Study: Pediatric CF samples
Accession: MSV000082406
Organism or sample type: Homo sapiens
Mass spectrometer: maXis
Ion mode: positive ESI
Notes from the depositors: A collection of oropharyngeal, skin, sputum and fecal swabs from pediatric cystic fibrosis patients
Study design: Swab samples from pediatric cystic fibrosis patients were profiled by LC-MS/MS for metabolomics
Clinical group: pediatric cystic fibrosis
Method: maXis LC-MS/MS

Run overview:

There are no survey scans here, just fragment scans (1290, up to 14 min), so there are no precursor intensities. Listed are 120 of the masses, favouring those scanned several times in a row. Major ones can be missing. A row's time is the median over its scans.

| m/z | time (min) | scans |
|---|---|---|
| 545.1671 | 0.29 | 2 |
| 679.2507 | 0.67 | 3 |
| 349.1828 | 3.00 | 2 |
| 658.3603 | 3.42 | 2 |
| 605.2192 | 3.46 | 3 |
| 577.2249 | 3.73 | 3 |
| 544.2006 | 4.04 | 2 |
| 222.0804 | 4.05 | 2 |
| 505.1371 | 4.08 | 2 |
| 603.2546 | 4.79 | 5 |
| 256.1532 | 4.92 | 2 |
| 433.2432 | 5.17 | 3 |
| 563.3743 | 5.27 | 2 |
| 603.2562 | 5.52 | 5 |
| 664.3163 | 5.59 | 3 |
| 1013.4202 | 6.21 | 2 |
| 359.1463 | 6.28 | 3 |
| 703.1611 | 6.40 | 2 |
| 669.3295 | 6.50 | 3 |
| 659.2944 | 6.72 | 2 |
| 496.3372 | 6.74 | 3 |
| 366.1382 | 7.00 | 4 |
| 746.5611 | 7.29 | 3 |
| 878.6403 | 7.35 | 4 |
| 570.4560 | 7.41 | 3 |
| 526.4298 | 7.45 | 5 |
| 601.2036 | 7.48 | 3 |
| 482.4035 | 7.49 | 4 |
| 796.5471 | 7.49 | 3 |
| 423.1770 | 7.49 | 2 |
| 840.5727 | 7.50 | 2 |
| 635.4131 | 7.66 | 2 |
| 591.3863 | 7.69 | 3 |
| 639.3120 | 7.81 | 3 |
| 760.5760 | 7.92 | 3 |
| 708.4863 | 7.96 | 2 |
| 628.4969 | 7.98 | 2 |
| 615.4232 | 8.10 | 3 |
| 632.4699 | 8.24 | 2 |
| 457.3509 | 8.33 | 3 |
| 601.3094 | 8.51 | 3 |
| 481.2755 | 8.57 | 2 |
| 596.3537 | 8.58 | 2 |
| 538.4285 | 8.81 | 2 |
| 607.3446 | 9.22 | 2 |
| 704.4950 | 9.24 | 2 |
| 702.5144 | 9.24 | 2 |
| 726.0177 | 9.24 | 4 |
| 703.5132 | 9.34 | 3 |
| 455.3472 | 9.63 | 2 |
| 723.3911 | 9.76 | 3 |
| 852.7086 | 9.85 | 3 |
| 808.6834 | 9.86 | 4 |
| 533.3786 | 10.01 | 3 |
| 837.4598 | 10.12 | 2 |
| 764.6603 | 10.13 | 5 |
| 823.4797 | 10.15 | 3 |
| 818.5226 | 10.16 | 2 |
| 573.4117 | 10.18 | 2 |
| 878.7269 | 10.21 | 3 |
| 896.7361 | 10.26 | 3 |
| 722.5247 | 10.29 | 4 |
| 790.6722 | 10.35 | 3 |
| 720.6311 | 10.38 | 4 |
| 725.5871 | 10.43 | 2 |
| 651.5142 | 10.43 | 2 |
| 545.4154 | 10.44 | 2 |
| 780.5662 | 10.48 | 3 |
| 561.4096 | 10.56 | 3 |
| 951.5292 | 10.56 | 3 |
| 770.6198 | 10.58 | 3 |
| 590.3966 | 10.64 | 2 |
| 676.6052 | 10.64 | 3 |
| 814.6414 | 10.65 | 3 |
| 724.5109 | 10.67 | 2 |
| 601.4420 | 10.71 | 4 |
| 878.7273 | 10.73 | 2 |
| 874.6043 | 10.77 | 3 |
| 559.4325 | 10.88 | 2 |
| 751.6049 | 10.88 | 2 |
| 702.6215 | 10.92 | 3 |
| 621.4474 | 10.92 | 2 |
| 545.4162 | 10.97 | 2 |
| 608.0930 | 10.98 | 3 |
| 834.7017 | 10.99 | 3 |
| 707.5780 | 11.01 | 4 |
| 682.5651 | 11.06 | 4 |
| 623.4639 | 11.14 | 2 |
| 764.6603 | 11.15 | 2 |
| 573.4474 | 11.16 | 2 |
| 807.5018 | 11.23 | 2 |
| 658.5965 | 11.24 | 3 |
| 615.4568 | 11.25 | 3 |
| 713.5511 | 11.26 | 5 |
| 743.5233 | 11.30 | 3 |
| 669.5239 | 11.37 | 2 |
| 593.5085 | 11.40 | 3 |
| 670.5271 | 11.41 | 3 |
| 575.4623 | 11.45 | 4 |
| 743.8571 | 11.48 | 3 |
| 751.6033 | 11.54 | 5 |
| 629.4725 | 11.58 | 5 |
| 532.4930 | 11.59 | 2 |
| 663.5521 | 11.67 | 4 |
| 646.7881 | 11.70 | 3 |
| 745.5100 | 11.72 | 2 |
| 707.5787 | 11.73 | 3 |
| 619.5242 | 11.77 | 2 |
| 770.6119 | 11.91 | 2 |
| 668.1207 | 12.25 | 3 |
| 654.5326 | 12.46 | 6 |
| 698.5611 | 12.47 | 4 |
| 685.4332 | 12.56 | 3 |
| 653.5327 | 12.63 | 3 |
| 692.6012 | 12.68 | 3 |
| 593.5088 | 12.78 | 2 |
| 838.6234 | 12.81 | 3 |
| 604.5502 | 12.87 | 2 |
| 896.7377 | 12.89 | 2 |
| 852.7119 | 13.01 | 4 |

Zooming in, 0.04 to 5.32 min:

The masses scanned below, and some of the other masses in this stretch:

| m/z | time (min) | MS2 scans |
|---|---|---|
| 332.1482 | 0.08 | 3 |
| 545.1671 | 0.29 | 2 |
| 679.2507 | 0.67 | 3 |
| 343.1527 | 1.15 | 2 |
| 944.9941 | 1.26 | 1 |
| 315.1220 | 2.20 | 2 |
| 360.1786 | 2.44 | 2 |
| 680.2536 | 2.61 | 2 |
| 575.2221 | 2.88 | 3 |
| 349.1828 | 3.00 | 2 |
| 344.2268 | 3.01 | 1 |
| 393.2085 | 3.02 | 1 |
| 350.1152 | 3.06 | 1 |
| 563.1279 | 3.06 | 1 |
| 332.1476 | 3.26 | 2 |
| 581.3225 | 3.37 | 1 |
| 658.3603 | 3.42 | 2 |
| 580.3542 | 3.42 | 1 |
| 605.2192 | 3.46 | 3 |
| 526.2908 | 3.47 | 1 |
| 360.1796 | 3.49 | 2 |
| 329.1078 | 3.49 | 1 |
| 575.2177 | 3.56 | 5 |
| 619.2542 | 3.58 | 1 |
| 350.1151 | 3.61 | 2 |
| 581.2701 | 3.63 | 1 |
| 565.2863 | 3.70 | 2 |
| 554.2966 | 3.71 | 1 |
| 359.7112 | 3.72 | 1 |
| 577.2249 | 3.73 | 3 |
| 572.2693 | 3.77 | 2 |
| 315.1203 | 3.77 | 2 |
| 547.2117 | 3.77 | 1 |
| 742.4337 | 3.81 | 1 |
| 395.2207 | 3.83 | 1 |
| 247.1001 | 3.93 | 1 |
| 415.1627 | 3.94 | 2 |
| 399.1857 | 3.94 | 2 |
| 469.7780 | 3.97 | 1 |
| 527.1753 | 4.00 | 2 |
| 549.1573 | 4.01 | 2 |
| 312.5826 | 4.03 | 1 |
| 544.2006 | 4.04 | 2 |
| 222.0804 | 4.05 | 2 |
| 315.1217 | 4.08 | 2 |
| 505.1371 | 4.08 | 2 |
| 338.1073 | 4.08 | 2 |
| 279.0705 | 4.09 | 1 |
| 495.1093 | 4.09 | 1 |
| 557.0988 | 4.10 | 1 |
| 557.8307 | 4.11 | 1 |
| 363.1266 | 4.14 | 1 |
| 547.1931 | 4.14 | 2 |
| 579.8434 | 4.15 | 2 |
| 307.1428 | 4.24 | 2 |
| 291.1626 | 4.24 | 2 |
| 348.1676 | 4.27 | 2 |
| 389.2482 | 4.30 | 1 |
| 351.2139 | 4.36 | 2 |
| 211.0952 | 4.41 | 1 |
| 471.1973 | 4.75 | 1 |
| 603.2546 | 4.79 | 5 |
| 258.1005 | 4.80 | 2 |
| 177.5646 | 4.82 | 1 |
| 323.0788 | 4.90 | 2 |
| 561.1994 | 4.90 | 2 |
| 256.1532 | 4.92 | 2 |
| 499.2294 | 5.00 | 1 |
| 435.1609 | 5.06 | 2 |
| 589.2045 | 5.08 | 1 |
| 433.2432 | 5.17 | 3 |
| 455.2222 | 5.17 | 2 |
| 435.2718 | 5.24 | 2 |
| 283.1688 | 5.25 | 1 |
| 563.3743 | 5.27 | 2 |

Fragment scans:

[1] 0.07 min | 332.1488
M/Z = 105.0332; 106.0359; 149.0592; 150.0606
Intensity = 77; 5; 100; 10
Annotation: [M+NH4]+ of C18H18O5; probably Diethylene glycol dibenzoate, O=C(OCCOCCOC(=O)c1ccccc1)c1ccccc1 or a near isomer. (p = 0.88).
Candidates for C18H18O5 [M+NH4]+, with the chance of each:
- 0.48 Diethylene glycol dibenzoate, O=C(OCCOCCOC(=O)c1ccccc1)c1ccccc1
- 0.52 something else

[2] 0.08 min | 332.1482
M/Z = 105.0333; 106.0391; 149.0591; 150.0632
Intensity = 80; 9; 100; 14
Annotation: [M+NH4]+ of C18H18O5; probably Diethylene glycol dibenzoate, O=C(OCCOCCOC(=O)c1ccccc1)c1ccccc1 or a near isomer. (p = 0.88). Likely class: Benzene and substituted derivatives.
Candidates for C18H18O5 [M+NH4]+, with the chance of each:
- 0.48 Diethylene glycol dibenzoate, O=C(OCCOCCOC(=O)c1ccccc1)c1ccccc1
- 0.52 something else

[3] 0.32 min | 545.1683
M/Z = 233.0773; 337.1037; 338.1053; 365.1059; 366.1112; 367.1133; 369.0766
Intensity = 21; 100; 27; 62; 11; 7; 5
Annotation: Losses from the precursor: C6H12O6 to 365.1059. Tentative formulas, best first: C25H29N4O8S+ 0.09. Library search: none.

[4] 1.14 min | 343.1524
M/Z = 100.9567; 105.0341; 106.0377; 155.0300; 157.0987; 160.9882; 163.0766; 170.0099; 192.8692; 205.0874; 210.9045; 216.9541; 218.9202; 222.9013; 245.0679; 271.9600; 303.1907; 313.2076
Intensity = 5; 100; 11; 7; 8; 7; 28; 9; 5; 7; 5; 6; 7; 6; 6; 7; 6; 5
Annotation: Tentatively Di(propylene glycol) dibenzoate, CC(COCC(C)OC(=O)c1ccccc1)OC(=O)c1ccccc1 (C20H22O5, [M+H]+). (p = 0.56).
Candidates for C20H22O5 [M+H]+, with the chance of each:
- 0.56 Di(propylene glycol) dibenzoate, CC(COCC(C)OC(=O)c1ccccc1)OC(=O)c1ccccc1
- 0.10 3-(2-benzoyloxypropoxy)propyl benzoate, CC(COCCCOC(=O)c1ccccc1)OC(=O)c1ccccc1
- 0.07 2-(2-benzoyloxypropoxy)propyl benzoate, CC(COC(=O)c1ccccc1)OCC(C)OC(=O)c1ccccc1
- 0.27 something else

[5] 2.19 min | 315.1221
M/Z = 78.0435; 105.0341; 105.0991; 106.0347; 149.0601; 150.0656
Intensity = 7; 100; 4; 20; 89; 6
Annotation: Tentatively Diethylene glycol dibenzoate, O=C(OCCOCCOC(=O)c1ccccc1)c1ccccc1 (C18H18O5, [M+H]+). A better scan would help confirm this. (p = 0.53).
Candidates for C18H18O5 [M+H]+, with the chance of each:
- 0.53 Diethylene glycol dibenzoate, O=C(OCCOCCOC(=O)c1ccccc1)c1ccccc1
- 0.47 something else

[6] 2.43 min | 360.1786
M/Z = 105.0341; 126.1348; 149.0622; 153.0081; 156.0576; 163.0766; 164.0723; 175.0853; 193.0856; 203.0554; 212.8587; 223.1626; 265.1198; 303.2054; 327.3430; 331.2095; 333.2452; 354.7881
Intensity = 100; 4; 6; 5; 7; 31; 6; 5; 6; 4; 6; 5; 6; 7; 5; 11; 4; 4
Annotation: Fragments: 193.0856 C11H13O3+, 105.0341 C7H5O+. Ion formula probably C20H26NO5+. (p = 0.73)

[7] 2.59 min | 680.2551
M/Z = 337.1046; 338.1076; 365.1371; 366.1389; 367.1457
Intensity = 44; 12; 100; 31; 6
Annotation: Tentative formulas, best first: C36H39N3NaO9+ 0.09. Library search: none.

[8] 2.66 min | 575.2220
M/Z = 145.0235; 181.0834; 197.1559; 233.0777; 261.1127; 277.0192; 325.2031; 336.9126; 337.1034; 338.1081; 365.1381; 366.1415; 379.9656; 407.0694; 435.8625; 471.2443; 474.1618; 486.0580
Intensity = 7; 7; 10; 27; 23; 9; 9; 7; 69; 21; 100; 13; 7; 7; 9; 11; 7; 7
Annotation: Ion C31H36NaO9+, likely [M+Na]+ of C31H36O9; structure open. A better scan would help confirm this. (p = 0.73)

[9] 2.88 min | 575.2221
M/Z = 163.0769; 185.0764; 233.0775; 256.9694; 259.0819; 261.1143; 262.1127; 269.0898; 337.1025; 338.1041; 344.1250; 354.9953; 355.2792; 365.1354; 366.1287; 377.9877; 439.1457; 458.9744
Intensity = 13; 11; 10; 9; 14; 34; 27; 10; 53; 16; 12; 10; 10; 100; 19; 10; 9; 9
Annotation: Ion C31H36NaO9+, likely [M+Na]+ of C31H36O9; structure open. A better scan would help confirm this. (p = 0.73)

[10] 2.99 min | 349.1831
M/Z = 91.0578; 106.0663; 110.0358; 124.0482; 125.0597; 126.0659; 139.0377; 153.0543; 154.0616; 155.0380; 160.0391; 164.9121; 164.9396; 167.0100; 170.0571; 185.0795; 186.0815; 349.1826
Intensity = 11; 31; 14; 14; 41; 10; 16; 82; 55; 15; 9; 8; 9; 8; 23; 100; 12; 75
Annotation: Low-mass fragments fit 153.0543 C8H9O3+, 125.0597 C7H9O2+. Formula: undetermined. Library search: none.

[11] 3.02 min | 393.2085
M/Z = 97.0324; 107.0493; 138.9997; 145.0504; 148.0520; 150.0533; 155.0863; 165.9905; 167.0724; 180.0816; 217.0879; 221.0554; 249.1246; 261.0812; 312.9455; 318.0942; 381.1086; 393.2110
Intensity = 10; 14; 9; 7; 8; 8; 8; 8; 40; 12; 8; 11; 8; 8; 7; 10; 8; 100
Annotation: Low-mass fragments fit 145.0504 C7H5N4+, 107.0493 C7H7O+. Formula: undetermined. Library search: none.

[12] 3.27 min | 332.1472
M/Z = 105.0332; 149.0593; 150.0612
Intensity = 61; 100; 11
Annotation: Peaks explained: 149.0593 C9H9O2+, 105.0332 C7H5O+. [M+NH4]+ of C18H18O5; probably Diethylene glycol dibenzoate, O=C(OCCOCCOC(=O)c1ccccc1)c1ccccc1 or a near isomer. (p = 0.86). Likely class: Benzene and substituted derivatives.
Candidates for C18H18O5 [M+NH4]+, with the chance of each:
- 0.47 Diethylene glycol dibenzoate, O=C(OCCOCCOC(=O)c1ccccc1)c1ccccc1
- 0.53 something else

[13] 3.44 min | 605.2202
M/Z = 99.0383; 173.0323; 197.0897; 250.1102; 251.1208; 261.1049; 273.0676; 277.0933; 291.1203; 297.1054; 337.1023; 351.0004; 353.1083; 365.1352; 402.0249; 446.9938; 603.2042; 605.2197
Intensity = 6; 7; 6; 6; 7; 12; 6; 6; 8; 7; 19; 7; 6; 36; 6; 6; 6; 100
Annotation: Composition C28H38NaO13+; not identified further. A better scan would help confirm this.

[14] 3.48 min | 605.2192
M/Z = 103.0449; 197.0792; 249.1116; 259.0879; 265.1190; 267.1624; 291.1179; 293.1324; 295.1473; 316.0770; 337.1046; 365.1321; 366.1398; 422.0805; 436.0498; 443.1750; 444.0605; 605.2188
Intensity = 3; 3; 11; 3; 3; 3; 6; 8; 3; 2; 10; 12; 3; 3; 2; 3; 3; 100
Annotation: Ion formula probably C28H38NaO13+. A better scan would help confirm this.

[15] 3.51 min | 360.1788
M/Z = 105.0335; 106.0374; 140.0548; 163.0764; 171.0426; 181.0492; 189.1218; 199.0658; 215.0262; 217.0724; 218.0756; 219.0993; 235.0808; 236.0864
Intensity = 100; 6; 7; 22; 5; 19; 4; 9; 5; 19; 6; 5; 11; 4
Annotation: Ion C20H26NO5+, likely [M+H]+ of C20H25NO5; structure open. (p = 0.81).
Candidates for C20H22O5 [M+NH4]+, with the chance of each:
- 0.10 Di(propylene glycol) dibenzoate, CC(COCC(C)OC(=O)c1ccccc1)OC(=O)c1ccccc1
- 0.09 2-(2-benzoyloxypropoxy)propyl benzoate, CC(COC(=O)c1ccccc1)OCC(C)OC(=O)c1ccccc1
- 0.81 something else

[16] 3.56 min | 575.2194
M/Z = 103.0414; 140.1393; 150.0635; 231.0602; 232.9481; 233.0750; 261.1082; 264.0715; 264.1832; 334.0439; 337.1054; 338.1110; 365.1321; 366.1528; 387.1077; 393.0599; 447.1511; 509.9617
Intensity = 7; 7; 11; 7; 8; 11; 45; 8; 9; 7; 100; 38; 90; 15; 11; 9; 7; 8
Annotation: Tentative formulas, best first: C26H36N2NaO11+ 0.15. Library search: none.

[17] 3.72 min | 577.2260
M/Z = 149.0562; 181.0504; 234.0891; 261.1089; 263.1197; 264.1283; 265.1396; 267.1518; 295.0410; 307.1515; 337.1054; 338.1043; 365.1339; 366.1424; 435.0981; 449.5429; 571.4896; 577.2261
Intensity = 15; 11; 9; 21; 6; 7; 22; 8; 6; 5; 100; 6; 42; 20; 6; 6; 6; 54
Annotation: Ion formula probably C27H38NaO12+. This ion alone may not settle the call. (p = 0.62)

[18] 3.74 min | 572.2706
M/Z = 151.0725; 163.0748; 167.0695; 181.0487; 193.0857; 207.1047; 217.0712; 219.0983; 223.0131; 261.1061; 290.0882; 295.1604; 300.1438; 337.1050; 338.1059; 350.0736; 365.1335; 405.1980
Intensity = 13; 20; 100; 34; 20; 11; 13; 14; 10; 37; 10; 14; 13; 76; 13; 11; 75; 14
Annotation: Composition C27H42NO12+; not identified further. A better scan would help confirm this.

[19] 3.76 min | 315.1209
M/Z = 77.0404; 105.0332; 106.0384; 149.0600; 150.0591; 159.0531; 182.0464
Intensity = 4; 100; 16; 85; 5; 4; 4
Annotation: Tentatively Diethylene glycol dibenzoate, O=C(OCCOCCOC(=O)c1ccccc1)c1ccccc1 (C18H18O5, [M+H]+). A better scan would help confirm this. (p = 0.68).
Candidates for C18H18O5 [M+H]+, with the chance of each:
- 0.68 Diethylene glycol dibenzoate, O=C(OCCOCCOC(=O)c1ccccc1)c1ccccc1
- 0.32 something else

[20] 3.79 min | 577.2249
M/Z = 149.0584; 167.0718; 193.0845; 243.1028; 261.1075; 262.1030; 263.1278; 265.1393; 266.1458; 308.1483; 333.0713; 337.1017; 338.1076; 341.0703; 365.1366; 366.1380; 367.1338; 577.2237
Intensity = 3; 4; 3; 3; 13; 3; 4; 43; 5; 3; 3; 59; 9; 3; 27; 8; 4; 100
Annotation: Composition C27H38NaO12+; not identified further. This ion alone may not settle the call.

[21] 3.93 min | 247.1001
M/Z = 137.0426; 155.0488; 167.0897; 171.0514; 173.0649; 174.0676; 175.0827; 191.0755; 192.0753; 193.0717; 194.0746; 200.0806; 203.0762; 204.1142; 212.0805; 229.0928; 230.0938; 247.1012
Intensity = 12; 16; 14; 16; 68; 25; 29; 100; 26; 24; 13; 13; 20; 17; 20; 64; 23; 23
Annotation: Formula: undetermined. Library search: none.

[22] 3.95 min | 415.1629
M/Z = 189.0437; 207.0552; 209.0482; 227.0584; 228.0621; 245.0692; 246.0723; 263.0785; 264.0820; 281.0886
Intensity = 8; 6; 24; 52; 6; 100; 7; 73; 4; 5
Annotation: Tentative formulas, best first: C17H27N4O6S+ 0.11. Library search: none.

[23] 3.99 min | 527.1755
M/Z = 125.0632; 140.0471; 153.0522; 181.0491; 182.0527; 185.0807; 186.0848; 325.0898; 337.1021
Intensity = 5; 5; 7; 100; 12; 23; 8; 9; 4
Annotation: Ion formula probably C24H31O13+. This ion alone may not settle the call. (p = 0.68)

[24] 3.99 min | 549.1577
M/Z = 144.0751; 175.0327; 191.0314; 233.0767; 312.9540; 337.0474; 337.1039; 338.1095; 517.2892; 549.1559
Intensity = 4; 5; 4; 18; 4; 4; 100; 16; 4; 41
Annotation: [M+Na]+ of C24H30O13; a weak lead is COc1cc(C(=O)OCC2OC(Oc3cc(OC)c(OC)c(OC)c3)C(O)C(O)C2O)cc(OC)c1O or something close to it. This ion alone may not settle the call. (p = 0.51)

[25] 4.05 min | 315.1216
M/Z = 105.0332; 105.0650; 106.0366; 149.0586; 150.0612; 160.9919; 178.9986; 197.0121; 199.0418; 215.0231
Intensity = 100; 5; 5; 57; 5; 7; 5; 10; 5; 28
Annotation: [M+H]+ of C18H18O5; probably Diethylene glycol dibenzoate, O=C(OCCOCCOC(=O)c1ccccc1)c1ccccc1 or a near isomer. (p = 0.81). Likely class: Benzene and substituted derivatives.
Candidates for C18H18O5 [M+H]+, with the chance of each:
- 0.49 Diethylene glycol dibenzoate, O=C(OCCOCCOC(=O)c1ccccc1)c1ccccc1
- 0.51 something else

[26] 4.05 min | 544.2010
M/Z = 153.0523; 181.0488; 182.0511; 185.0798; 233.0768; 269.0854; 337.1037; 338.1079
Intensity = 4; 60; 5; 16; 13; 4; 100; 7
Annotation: Comes out with scan 24, and together they fit one molecule, C24H30O13, as [M+Na]+ there and [M+NH4]+ here. That would make the ion C24H34NO13+.

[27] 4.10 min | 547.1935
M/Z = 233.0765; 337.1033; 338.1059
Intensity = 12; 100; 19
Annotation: Tentative formulas, best first: C23H35N2O11S+ 0.11. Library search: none.

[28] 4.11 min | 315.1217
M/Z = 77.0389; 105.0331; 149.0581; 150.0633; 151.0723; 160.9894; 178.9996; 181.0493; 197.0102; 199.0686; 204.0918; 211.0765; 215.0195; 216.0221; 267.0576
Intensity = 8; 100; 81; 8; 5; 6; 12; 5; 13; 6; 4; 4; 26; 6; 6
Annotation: [M+H]+ of C18H18O5; probably Diethylene glycol dibenzoate, O=C(OCCOCCOC(=O)c1ccccc1)c1ccccc1 or a near isomer. Some main peaks are unassigned, so the spectrum may be mixed.

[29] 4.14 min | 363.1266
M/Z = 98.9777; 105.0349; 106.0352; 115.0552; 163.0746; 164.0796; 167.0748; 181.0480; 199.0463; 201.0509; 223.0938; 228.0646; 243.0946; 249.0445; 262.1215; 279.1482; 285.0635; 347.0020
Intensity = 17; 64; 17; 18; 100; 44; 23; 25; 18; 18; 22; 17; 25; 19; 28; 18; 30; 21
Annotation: Formula: undetermined. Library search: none.

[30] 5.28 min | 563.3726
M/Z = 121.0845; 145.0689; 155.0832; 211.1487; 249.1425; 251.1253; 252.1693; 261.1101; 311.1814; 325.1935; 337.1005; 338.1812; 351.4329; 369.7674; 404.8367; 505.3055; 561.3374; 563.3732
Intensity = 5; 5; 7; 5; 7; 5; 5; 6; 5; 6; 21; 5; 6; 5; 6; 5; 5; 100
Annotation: Formula: undetermined. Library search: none.

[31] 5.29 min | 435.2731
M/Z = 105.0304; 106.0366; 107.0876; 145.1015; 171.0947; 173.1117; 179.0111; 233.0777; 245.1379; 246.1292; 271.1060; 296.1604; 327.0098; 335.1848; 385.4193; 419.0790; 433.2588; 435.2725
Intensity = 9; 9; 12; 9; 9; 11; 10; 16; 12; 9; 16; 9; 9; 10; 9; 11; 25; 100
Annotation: Low-mass fragments fit 145.1015 C11H13+. Formula: undetermined. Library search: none.

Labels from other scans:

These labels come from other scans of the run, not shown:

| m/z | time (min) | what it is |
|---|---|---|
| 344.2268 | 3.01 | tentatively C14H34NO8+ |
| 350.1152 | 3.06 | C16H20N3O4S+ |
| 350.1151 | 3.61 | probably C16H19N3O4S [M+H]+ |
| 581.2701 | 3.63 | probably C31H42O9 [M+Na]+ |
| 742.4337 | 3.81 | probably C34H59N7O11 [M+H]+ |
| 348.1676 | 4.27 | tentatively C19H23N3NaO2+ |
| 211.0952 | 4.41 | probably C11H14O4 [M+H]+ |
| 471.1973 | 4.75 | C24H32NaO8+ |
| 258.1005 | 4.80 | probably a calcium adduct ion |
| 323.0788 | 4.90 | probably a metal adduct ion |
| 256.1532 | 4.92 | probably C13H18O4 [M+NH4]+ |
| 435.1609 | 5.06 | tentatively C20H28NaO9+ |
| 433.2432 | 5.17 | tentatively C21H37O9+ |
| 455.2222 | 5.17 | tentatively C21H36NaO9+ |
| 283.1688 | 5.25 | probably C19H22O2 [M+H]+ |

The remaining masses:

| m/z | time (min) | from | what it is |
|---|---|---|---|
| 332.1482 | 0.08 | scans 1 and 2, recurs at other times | likely Diethylene glycol dibenzoate or an isomer, C18H18O5 [M+NH4]+, usually a lab contaminant (perhaps background, or a peak's tail) |
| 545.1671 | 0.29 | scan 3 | unlabelled |
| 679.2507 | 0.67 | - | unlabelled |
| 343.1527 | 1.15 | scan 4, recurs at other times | tentatively Di(propylene glycol) dibenzoate, C20H22O5 [M+H]+, usually a lab contaminant (perhaps background, or a peak's tail) |
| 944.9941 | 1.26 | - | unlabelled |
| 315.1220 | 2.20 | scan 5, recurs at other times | tentatively Diethylene glycol dibenzoate, C18H18O5 [M+H]+, usually a lab contaminant (perhaps background, or a peak's tail) |
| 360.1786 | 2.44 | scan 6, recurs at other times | tentatively C20H26NO5+ (perhaps background, or a peak's tail) |
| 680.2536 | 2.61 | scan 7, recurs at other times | unlabelled (perhaps background, or a peak's tail) |
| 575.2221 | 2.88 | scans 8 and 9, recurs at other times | probably C31H36O9 [M+Na]+ (perhaps background, or a peak's tail) |
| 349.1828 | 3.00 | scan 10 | unlabelled |
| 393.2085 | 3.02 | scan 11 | unlabelled |
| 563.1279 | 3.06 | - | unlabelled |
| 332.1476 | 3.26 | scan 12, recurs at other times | likely Diethylene glycol dibenzoate or an isomer, C18H18O5 [M+NH4]+, usually a lab contaminant (perhaps background, or a peak's tail) |
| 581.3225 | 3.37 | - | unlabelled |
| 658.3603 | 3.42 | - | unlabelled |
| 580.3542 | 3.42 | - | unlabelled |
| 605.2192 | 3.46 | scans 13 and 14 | probably C28H38NaO13+ |
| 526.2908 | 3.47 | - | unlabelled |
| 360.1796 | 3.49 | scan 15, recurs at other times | probably C20H25NO5 [M+H]+ (perhaps background, or a peak's tail) |
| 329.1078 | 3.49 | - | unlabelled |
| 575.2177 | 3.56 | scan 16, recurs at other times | unlabelled (perhaps background, or a peak's tail) |
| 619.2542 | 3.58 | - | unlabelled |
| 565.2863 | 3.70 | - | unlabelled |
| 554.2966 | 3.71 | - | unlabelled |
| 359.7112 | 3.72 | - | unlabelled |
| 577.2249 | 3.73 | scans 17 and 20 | tentatively C27H38NaO12+ |
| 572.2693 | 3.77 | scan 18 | probably C27H42NO12+ |
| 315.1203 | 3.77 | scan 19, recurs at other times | tentatively Diethylene glycol dibenzoate, C18H18O5 [M+H]+, usually a lab contaminant (perhaps background, or a peak's tail) |
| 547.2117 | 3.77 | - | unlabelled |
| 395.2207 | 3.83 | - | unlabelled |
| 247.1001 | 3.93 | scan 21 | unlabelled |
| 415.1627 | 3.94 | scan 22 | unlabelled |
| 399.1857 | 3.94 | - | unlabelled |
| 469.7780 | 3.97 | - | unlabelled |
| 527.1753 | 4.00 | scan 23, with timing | probably [M+H]+ of the molecule that gives 549.1573 (C24H30O13) |
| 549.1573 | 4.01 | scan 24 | tentatively COc1cc(C(=O)OCC2OC(Oc3cc(OC)c(OC)c(OC)c3)C(O)C(O)C2O)cc(OC)c1O or an isomer, C24H30O13 [M+Na]+ |
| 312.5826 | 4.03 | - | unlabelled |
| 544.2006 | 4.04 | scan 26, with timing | probably [M+NH4]+ of the molecule that gives 549.1573 (C24H30O13) |
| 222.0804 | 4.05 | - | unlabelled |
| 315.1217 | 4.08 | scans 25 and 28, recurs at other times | likely Diethylene glycol dibenzoate or an isomer, C18H18O5 [M+H]+, usually a lab contaminant (perhaps background, or a peak's tail) |
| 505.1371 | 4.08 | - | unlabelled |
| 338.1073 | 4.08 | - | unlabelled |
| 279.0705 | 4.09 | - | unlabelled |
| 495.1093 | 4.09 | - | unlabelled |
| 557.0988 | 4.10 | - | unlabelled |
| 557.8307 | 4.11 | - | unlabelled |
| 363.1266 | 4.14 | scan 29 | unlabelled |
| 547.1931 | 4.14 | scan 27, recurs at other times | unlabelled (perhaps background, or a peak's tail) |
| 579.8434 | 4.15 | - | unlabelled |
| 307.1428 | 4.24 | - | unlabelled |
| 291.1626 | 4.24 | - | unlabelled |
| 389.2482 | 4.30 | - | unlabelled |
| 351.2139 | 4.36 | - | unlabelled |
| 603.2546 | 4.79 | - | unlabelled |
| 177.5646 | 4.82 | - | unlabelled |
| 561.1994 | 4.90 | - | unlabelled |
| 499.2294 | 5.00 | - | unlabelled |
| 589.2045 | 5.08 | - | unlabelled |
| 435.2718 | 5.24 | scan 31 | unlabelled |
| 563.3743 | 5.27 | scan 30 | unlabelled |

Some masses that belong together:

- At 4.01 min, 3 masses probably come from one molecule, tentatively COc1cc(C(=O)OCC2OC(Oc3cc(OC)c(OC)c(OC)c3)C(O)C(O)C2O)cc(OC)c1O or an isomer (C24H30O13): 549.1573 [M+Na]+, 527.1753 [M+H]+ and 544.2006 [M+NH4]+.